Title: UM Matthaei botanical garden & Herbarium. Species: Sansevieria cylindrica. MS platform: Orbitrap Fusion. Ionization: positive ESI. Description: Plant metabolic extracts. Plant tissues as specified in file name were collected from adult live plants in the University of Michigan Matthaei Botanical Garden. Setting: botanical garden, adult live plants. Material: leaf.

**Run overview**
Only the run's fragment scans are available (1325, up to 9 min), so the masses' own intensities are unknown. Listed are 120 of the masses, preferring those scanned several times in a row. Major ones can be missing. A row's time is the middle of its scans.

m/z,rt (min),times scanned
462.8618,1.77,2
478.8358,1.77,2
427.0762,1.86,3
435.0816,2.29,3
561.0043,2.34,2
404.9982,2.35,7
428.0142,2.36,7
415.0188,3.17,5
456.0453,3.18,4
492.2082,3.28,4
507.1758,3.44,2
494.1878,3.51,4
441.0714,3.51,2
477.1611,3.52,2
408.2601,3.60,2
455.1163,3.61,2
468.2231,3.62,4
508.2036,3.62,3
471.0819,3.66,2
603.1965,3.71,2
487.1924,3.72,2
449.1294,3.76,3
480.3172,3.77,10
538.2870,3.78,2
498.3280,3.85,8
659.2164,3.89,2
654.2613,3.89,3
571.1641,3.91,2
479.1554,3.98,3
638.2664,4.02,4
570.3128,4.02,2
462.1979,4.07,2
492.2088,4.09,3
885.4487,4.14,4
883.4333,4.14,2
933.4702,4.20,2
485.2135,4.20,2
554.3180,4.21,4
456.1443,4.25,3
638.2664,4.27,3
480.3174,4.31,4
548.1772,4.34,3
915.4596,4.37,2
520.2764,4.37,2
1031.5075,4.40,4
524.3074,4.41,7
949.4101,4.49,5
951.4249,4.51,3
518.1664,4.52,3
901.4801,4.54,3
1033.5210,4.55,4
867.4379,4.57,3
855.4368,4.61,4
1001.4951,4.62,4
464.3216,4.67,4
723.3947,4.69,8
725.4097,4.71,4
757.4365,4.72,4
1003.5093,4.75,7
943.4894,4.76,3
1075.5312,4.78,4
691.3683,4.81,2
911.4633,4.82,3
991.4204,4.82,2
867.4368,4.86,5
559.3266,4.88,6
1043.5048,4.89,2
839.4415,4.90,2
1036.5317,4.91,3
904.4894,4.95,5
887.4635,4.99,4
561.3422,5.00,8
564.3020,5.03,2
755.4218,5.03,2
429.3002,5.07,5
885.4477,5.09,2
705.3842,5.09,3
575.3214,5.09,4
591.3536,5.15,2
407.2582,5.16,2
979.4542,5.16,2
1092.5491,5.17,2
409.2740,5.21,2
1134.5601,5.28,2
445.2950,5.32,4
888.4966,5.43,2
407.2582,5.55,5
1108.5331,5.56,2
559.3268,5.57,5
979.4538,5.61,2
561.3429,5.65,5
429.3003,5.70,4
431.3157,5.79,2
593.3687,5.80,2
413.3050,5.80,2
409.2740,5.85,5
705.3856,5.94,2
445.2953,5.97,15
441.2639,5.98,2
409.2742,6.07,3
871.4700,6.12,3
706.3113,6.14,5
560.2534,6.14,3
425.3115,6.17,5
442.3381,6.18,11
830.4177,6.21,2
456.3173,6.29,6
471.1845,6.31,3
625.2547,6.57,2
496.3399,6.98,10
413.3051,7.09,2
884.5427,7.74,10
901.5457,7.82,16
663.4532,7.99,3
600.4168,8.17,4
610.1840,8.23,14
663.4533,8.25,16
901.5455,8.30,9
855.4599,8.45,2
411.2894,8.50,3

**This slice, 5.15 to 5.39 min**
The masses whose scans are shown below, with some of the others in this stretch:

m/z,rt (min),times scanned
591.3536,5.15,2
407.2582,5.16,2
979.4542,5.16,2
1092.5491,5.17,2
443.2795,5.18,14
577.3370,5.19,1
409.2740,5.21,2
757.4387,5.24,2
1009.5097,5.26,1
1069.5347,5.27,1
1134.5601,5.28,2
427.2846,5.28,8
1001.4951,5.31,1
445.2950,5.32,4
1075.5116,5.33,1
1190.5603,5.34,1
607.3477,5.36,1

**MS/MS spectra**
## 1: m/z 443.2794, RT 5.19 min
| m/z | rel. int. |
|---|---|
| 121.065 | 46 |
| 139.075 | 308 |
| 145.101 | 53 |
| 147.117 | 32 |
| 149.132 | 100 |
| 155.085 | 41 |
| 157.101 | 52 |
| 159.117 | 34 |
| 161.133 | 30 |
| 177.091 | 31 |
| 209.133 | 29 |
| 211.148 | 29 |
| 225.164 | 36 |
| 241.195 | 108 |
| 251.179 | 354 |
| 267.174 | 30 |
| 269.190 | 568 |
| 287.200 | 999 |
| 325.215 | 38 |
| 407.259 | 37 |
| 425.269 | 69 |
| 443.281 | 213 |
Composition C27H39O5+; not identified further.
Peaks:
  121.065 C8H9O+
  139.075 C8H11O2+
  145.101 C11H13+
  149.132 C11H17+
  155.085 C12H11+
  157.101 C12H13+
  241.195 C18H25+
  251.179 C19H23+
  269.190 C19H25O+
  287.200 C19H27O2+
  425.269 C27H37O4+ (loss of H2O)
  443.281 precursor

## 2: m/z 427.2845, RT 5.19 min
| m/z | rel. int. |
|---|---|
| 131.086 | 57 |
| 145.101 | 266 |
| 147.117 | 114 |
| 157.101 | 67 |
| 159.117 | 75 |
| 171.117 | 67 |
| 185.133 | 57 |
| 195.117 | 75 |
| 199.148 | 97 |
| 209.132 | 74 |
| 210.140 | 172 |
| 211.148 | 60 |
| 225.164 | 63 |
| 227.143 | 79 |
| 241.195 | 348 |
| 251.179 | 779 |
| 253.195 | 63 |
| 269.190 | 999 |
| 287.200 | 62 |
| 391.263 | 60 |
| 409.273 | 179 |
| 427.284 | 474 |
Composition C27H39O4+; not identified further.
Peaks:
  131.086 C10H11+
  145.101 C11H13+
  147.117 C11H15+
  157.101 C12H13+
  159.117 C12H15+
  171.117 C13H15+
  185.133 C14H17+
  195.117 C15H15+
  199.148 C15H19+
  209.132 C16H17+
  210.140 C16H18+•
  211.148 C16H19+
  225.164 C17H21+
  227.143 C16H19O+
  241.195 C18H25+
  251.179 C19H23+
  253.195 C19H25+
  269.190 C19H25O+
  287.200 C19H27O2+
  391.263 C27H35O2+ (loss of 2 H2O)
  409.273 C27H37O3+ (loss of H2O)
  427.284 precursor

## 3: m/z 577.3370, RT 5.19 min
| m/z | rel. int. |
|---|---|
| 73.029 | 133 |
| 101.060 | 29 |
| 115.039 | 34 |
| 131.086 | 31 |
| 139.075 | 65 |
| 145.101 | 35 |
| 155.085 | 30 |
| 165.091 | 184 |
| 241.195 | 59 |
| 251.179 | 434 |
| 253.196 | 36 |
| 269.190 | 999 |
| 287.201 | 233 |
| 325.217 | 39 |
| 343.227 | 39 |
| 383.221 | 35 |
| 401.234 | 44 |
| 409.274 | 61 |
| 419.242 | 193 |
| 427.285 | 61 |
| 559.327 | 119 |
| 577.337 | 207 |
Composition C32H49O9+; not identified further. Likely class: Steroids and steroid derivatives.
Peaks:
  73.029 C3H5O2+
  139.075 C8H11O2+
  165.091 C10H13O2+
  241.195 C18H25+
  251.179 C19H23+
  269.190 C19H25O+
  287.201 C19H27O2+
  401.234 C24H33O5+
  409.274 C27H37O3+
  419.242 C24H35O6+
  427.285 C27H39O4+
  559.327 C32H47O8+ (loss of H2O)
  577.337 precursor

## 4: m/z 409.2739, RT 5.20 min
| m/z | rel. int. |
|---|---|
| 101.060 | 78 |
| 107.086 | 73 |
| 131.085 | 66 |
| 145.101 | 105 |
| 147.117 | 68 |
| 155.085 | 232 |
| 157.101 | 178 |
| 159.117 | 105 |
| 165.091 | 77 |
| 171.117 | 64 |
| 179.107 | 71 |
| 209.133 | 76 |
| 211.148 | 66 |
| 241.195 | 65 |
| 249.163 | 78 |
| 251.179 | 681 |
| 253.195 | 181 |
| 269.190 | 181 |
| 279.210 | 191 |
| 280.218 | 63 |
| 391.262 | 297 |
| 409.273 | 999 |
Composition C27H37O3+; not identified further. Likely class: Steroids and steroid derivatives.
Peaks:
  101.060 C5H9O2+
  107.086 C8H11+
  131.085 C10H11+
  145.101 C11H13+
  147.117 C11H15+
  155.085 C12H11+
  157.101 C12H13+
  159.117 C12H15+
  165.091 C10H13O2+
  171.117 C13H15+
  179.107 C11H15O2+
  209.133 C16H17+
  211.148 C16H19+
  241.195 C18H25+
  249.163 C19H21+
  251.179 C19H23+
  253.195 C19H25+
  269.190 C19H25O+
  279.210 C21H27+
  391.262 C27H35O2+ (loss of H2O)
  409.273 precursor

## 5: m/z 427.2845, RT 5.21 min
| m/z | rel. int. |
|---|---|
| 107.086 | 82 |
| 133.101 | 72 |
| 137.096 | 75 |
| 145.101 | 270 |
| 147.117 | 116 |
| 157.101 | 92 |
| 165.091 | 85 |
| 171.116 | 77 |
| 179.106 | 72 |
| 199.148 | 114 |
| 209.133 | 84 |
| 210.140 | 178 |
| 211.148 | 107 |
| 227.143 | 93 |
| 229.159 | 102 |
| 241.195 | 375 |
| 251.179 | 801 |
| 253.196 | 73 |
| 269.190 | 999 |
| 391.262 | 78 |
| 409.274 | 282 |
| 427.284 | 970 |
Composition C27H39O4+; not identified further.
Peaks:
  107.086 C8H11+
  133.101 C10H13+
  137.096 C9H13O+
  145.101 C11H13+
  147.117 C11H15+
  157.101 C12H13+
  165.091 C10H13O2+
  171.116 C13H15+
  179.106 C11H15O2+
  199.148 C15H19+
  209.133 C16H17+
  210.140 C16H18+•
  211.148 C16H19+
  227.143 C16H19O+
  229.159 C16H21O+
  241.195 C18H25+
  251.179 C19H23+
  253.196 C19H25+
  269.190 C19H25O+
  391.262 C27H35O2+ (loss of 2 H2O)
  409.274 C27H37O3+ (loss of H2O)
  427.284 precursor

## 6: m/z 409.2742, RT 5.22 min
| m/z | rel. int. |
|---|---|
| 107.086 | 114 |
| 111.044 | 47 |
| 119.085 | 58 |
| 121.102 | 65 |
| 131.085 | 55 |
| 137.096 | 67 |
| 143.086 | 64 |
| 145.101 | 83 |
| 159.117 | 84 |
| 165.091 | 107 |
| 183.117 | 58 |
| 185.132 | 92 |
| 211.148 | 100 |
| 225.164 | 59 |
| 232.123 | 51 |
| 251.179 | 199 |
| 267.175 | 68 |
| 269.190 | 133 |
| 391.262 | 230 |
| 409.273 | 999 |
Ion formula probably C27H37O3+.
Peaks:
  107.086 C8H11+
  111.044 C6H7O2+
  119.085 C9H11+
  121.102 C9H13+
  131.085 C10H11+
  137.096 C9H13O+
  143.086 C11H11+
  145.101 C11H13+
  159.117 C12H15+
  165.091 C10H13O2+
  183.117 C14H15+
  185.132 C14H17+
  211.148 C16H19+
  225.164 C17H21+
  251.179 C19H23+
  267.175 C19H23O+
  269.190 C19H25O+
  391.262 C27H35O2+ (loss of H2O)
  409.273 precursor

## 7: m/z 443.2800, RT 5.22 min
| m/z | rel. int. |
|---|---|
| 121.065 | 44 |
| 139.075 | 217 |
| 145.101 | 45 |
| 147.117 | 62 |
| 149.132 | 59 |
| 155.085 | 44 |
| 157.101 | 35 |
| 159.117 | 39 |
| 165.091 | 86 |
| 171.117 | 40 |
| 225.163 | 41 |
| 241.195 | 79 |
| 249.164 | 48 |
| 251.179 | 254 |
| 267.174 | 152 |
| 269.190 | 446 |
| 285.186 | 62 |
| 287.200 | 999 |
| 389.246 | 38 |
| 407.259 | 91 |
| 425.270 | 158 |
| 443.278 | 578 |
Composition C27H39O5+; not identified further.
Peaks:
  121.065 C8H9O+
  139.075 C8H11O2+
  145.101 C11H13+
  147.117 C11H15+
  149.132 C11H17+
  155.085 C12H11+
  165.091 C10H13O2+
  225.163 C17H21+
  241.195 C18H25+
  249.164 C19H21+
  251.179 C19H23+
  267.174 C19H23O+
  269.190 C19H25O+
  285.186 C19H25O2+
  287.200 C19H27O2+
  407.259 C27H35O3+ (loss of 2 H2O)
  425.270 C27H37O4+ (loss of H2O)
  443.278 precursor

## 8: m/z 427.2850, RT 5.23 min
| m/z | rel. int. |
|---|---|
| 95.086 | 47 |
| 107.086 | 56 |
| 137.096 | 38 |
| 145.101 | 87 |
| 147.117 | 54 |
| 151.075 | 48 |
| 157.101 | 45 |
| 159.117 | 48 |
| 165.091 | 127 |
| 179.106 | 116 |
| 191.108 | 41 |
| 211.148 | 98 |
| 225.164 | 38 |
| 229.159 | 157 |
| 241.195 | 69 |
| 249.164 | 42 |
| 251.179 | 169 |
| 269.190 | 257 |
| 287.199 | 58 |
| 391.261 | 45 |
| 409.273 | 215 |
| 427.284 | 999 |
Composition C27H39O4+; not identified further.
Peaks:
  95.086 C7H11+
  107.086 C8H11+
  137.096 C9H13O+
  145.101 C11H13+
  147.117 C11H15+
  151.075 C9H11O2+
  157.101 C12H13+
  159.117 C12H15+
  165.091 C10H13O2+
  179.106 C11H15O2+
  191.108 C12H15O2+
  211.148 C16H19+
  225.164 C17H21+
  229.159 C16H21O+
  241.195 C18H25+
  249.164 C19H21+
  251.179 C19H23+
  269.190 C19H25O+
  287.199 C19H27O2+
  409.273 C27H37O3+ (loss of H2O)
  427.284 precursor

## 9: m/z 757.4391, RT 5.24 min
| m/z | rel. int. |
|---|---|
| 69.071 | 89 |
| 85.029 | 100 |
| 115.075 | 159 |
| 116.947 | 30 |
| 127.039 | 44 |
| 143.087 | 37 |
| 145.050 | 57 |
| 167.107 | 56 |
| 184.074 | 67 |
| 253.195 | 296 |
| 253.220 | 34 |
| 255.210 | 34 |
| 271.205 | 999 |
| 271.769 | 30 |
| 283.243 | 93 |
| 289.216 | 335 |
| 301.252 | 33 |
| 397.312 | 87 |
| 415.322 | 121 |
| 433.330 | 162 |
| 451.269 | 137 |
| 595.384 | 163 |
Ion C39H65O14+, likely [M+H]+ of C39H64O14; structure open. Likely class: Steroids and steroid derivatives.
Peaks:
  69.071 C5H9+
  85.029 C4H5O2+
  115.075 C6H11O2+
  127.039 C6H7O3+
  145.050 C6H9O4+
  167.107 C10H15O2+
  253.195 C19H25+
  271.205 C19H27O+
  283.243 C21H31+
  289.216 C19H29O2+
  397.312 C27H41O2+
  415.322 C27H43O3+
  433.330 C27H45O4+
  451.269 C25H39O7+
  595.384 C33H55O9+

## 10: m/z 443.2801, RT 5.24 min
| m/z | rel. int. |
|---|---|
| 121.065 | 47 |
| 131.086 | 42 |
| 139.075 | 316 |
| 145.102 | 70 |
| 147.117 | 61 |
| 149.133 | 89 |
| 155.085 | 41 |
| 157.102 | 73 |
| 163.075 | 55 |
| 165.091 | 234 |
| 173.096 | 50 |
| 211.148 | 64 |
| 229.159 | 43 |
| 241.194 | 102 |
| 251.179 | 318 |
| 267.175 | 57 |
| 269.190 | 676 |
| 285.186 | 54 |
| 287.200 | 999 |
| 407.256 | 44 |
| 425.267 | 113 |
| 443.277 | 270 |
Composition C27H39O5+; not identified further.
Peaks:
  121.065 C8H9O+
  131.086 C10H11+
  139.075 C8H11O2+
  145.102 C11H13+
  147.117 C11H15+
  149.133 C11H17+
  155.085 C12H11+
  157.102 C12H13+
  163.075 C10H11O2+
  165.091 C10H13O2+
  173.096 C12H13O+
  211.148 C16H19+
  229.159 C16H21O+
  251.179 C19H23+
  267.175 C19H23O+
  269.190 C19H25O+
  285.186 C19H25O2+
  287.200 C19H27O2+
  407.256 C27H35O3+ (loss of 2 H2O)
  443.277 precursor

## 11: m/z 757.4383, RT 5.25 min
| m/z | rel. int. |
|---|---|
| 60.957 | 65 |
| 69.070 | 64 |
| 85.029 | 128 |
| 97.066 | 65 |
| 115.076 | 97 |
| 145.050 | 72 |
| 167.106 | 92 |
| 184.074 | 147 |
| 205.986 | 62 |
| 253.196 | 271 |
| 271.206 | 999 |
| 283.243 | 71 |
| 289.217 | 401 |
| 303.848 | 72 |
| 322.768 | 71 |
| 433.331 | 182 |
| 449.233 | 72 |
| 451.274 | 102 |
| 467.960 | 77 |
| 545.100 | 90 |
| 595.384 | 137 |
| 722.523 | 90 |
Ion C39H65O14+, likely [M+H]+ of C39H64O14; structure open. Likely class: Steroids and steroid derivatives.
Peaks:
  69.070 C5H9+
  85.029 C4H5O2+
  97.066 C6H9O+
  115.076 C6H11O2+
  145.050 C6H9O4+
  253.196 C19H25+
  271.206 C19H27O+
  283.243 C21H31+
  289.217 C19H29O2+
  433.331 C27H45O4+
  595.384 C33H55O9+

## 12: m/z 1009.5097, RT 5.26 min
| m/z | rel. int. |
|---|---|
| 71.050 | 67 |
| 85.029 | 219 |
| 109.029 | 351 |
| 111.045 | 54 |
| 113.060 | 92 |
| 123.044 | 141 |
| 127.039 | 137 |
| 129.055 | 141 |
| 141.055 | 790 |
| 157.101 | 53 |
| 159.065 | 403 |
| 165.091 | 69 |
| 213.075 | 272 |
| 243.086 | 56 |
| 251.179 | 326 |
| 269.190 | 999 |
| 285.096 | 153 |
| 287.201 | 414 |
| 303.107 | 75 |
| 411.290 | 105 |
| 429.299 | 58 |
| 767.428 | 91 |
By mass alone: 157.101 C12H13+, 129.055 C6H9O3+, 127.039 C6H7O3+, 123.044 C7H7O2+, 113.060 C6H9O2+, 111.045 C6H7O2+, 109.029 C6H5O2+, 85.029 C4H5O2+, 71.050 C4H7O+.

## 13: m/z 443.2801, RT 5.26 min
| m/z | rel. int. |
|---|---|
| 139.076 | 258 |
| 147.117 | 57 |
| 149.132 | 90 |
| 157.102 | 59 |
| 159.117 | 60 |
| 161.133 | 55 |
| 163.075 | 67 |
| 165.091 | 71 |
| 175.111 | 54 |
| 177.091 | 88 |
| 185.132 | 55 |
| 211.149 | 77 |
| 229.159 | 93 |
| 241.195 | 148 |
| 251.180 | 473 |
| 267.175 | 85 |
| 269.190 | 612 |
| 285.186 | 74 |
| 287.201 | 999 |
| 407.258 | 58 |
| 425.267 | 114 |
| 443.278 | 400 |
Composition C27H39O5+; not identified further.
Peaks:
  139.076 C8H11O2+
  147.117 C11H15+
  149.132 C11H17+
  157.102 C12H13+
  159.117 C12H15+
  161.133 C12H17+
  163.075 C10H11O2+
  165.091 C10H13O2+
  175.111 C12H15O+
  177.091 C11H13O2+
  185.132 C14H17+
  211.149 C16H19+
  229.159 C16H21O+
  241.195 C18H25+
  251.180 C19H23+
  267.175 C19H23O+
  269.190 C19H25O+
  285.186 C19H25O2+
  287.201 C19H27O2+
  407.258 C27H35O3+ (loss of 2 H2O)
  443.278 precursor

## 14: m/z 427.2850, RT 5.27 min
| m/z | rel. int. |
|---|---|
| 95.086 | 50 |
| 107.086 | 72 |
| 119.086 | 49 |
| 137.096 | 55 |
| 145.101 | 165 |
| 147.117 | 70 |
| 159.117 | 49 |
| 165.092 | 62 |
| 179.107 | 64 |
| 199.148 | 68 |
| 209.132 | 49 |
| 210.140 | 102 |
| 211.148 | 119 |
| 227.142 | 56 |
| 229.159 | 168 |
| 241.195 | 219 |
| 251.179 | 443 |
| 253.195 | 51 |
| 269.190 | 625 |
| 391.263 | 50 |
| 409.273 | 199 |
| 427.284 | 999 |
Composition C27H39O4+; not identified further.
Peaks:
  95.086 C7H11+
  107.086 C8H11+
  119.086 C9H11+
  137.096 C9H13O+
  145.101 C11H13+
  147.117 C11H15+
  159.117 C12H15+
  165.092 C10H13O2+
  179.107 C11H15O2+
  199.148 C15H19+
  209.132 C16H17+
  210.140 C16H18+•
  211.148 C16H19+
  227.142 C16H19O+
  229.159 C16H21O+
  241.195 C18H25+
  251.179 C19H23+
  253.195 C19H25+
  269.190 C19H25O+
  391.263 C27H35O2+ (loss of 2 H2O)
  409.273 C27H37O3+ (loss of H2O)
  427.284 precursor

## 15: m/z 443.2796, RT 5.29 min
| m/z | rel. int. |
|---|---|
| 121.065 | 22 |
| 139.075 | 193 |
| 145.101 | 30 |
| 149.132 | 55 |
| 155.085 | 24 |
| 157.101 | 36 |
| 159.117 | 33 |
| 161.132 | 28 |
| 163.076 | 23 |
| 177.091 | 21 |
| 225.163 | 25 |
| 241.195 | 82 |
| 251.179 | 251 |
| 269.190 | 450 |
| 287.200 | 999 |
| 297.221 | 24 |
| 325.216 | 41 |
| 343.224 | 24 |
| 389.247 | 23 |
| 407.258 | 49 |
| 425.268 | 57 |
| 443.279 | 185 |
Composition C27H39O5+; not identified further.
Peaks:
  139.075 C8H11O2+
  149.132 C11H17+
  241.195 C18H25+
  251.179 C19H23+
  269.190 C19H25O+
  287.200 C19H27O2+
  325.216 C22H29O2+
  407.258 C27H35O3+ (loss of 2 H2O)
  425.268 C27H37O4+ (loss of H2O)
  443.279 precursor

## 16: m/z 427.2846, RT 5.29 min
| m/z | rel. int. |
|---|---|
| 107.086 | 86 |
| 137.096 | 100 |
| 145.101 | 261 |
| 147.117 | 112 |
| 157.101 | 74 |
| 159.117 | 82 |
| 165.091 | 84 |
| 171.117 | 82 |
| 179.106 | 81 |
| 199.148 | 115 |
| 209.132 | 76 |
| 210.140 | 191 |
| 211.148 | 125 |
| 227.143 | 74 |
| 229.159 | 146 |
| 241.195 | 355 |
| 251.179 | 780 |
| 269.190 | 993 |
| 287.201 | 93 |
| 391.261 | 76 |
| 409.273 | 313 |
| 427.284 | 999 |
Composition C27H39O4+; not identified further.
Peaks:
  107.086 C8H11+
  137.096 C9H13O+
  145.101 C11H13+
  147.117 C11H15+
  157.101 C12H13+
  159.117 C12H15+
  165.091 C10H13O2+
  171.117 C13H15+
  179.106 C11H15O2+
  199.148 C15H19+
  209.132 C16H17+
  210.140 C16H18+•
  211.148 C16H19+
  227.143 C16H19O+
  229.159 C16H21O+
  241.195 C18H25+
  251.179 C19H23+
  269.190 C19H25O+
  287.201 C19H27O2+
  409.273 C27H37O3+ (loss of H2O)
  427.284 precursor

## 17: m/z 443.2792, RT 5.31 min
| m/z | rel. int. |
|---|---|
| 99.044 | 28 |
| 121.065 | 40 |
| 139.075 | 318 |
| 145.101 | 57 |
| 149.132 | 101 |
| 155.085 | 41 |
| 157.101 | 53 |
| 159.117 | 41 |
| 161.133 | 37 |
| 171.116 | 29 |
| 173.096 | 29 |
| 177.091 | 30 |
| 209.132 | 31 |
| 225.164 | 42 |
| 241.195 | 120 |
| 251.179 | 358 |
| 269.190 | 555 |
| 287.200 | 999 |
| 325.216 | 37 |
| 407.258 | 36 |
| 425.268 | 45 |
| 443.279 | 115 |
Composition C27H39O5+; not identified further.
Peaks:
  139.075 C8H11O2+
  145.101 C11H13+
  149.132 C11H17+
  155.085 C12H11+
  157.101 C12H13+
  159.117 C12H15+
  225.164 C17H21+
  241.195 C18H25+
  251.179 C19H23+
  269.190 C19H25O+
  287.200 C19H27O2+
  425.268 C27H37O4+ (loss of H2O)
  443.279 precursor

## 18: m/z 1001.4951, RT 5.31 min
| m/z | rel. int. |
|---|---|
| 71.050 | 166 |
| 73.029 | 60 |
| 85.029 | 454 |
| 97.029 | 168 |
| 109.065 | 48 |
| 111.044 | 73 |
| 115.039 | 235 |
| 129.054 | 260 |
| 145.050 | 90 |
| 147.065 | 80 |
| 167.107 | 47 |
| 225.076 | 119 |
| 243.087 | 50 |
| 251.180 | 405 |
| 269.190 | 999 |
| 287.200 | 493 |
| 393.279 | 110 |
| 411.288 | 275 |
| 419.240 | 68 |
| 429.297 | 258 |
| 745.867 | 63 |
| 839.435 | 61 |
Ion C49H77O21+, likely [M+H]+ of C49H76O21; structure open. Likely class: Steroids and steroid derivatives.
Peaks:
  71.050 C4H7O+
  73.029 C3H5O2+
  85.029 C4H5O2+
  97.029 C5H5O2+
  109.065 C7H9O+
  111.044 C6H7O2+
  115.039 C5H7O3+
  129.054 C6H9O3+
  145.050 C6H9O4+
  147.065 C6H11O4+
  167.107 C10H15O2+
  225.076 C11H13O5+
  243.087 C11H15O6+
  251.180 C19H23+
  269.190 C19H25O+
  287.200 C19H27O2+
  393.279 C27H37O2+
  411.288 C27H39O3+

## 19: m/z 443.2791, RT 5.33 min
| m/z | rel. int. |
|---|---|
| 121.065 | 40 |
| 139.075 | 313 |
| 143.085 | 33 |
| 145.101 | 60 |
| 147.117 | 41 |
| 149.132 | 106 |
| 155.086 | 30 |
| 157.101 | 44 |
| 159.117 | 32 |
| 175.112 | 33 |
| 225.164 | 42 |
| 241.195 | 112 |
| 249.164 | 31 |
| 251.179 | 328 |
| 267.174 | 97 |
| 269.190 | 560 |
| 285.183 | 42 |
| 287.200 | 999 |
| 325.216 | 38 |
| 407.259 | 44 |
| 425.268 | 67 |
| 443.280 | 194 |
Composition C27H39O5+; not identified further.
Peaks:
  121.065 C8H9O+
  139.075 C8H11O2+
  145.101 C11H13+
  147.117 C11H15+
  149.132 C11H17+
  157.101 C12H13+
  225.164 C17H21+
  241.195 C18H25+
  251.179 C19H23+
  267.174 C19H23O+
  269.190 C19H25O+
  287.200 C19H27O2+
  407.259 C27H35O3+ (loss of 2 H2O)
  425.268 C27H37O4+ (loss of H2O)
  443.280 precursor

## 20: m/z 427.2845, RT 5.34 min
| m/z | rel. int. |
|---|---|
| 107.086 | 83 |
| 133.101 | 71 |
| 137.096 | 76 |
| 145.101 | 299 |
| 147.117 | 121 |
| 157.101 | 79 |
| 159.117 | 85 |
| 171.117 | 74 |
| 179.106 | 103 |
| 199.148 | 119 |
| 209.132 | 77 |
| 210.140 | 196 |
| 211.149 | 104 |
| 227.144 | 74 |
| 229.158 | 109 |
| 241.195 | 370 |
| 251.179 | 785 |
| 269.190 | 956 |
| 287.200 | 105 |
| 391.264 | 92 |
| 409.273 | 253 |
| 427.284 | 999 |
Composition C27H39O4+; not identified further.
Peaks:
  107.086 C8H11+
  133.101 C10H13+
  137.096 C9H13O+
  145.101 C11H13+
  147.117 C11H15+
  157.101 C12H13+
  159.117 C12H15+
  171.117 C13H15+
  179.106 C11H15O2+
  199.148 C15H19+
  210.140 C16H18+•
  211.149 C16H19+
  227.144 C16H19O+
  229.158 C16H21O+
  241.195 C18H25+
  251.179 C19H23+
  269.190 C19H25O+
  287.200 C19H27O2+
  391.264 C27H35O2+ (loss of 2 H2O)
  409.273 C27H37O3+ (loss of H2O)
  427.284 precursor

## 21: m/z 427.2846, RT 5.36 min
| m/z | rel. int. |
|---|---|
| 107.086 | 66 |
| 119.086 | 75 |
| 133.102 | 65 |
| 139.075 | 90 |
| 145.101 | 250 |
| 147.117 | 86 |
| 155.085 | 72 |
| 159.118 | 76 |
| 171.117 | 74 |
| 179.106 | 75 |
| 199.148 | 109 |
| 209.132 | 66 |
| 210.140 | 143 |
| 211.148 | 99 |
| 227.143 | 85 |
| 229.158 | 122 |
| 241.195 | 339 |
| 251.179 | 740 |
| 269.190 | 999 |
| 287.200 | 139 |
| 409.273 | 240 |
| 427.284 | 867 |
Composition C27H39O4+; not identified further.
Peaks:
  107.086 C8H11+
  119.086 C9H11+
  133.102 C10H13+
  139.075 C8H11O2+
  145.101 C11H13+
  147.117 C11H15+
  155.085 C12H11+
  159.118 C12H15+
  171.117 C13H15+
  179.106 C11H15O2+
  199.148 C15H19+
  209.132 C16H17+
  210.140 C16H18+•
  211.148 C16H19+
  227.143 C16H19O+
  229.158 C16H21O+
  241.195 C18H25+
  251.179 C19H23+
  269.190 C19H25O+
  287.200 C19H27O2+
  409.273 C27H37O3+ (loss of H2O)
  427.284 precursor

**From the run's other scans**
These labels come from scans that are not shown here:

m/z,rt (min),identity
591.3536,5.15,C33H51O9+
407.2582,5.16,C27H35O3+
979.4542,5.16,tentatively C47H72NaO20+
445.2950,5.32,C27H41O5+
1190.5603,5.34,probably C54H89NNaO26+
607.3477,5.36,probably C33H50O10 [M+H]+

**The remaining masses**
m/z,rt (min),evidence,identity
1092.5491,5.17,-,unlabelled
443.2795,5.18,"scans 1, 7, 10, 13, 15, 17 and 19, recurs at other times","C27H39O5+ (perhaps background, or a peak's tail)"
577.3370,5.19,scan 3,C32H49O9+
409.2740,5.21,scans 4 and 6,C27H37O3+
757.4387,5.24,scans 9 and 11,probably C39H64O14 [M+H]+
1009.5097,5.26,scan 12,unlabelled
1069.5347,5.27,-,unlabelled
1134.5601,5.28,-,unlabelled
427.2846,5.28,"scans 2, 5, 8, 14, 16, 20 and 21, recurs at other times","C27H39O4+ (perhaps background, or a peak's tail)"
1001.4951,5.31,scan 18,probably C49H76O21 [M+H]+
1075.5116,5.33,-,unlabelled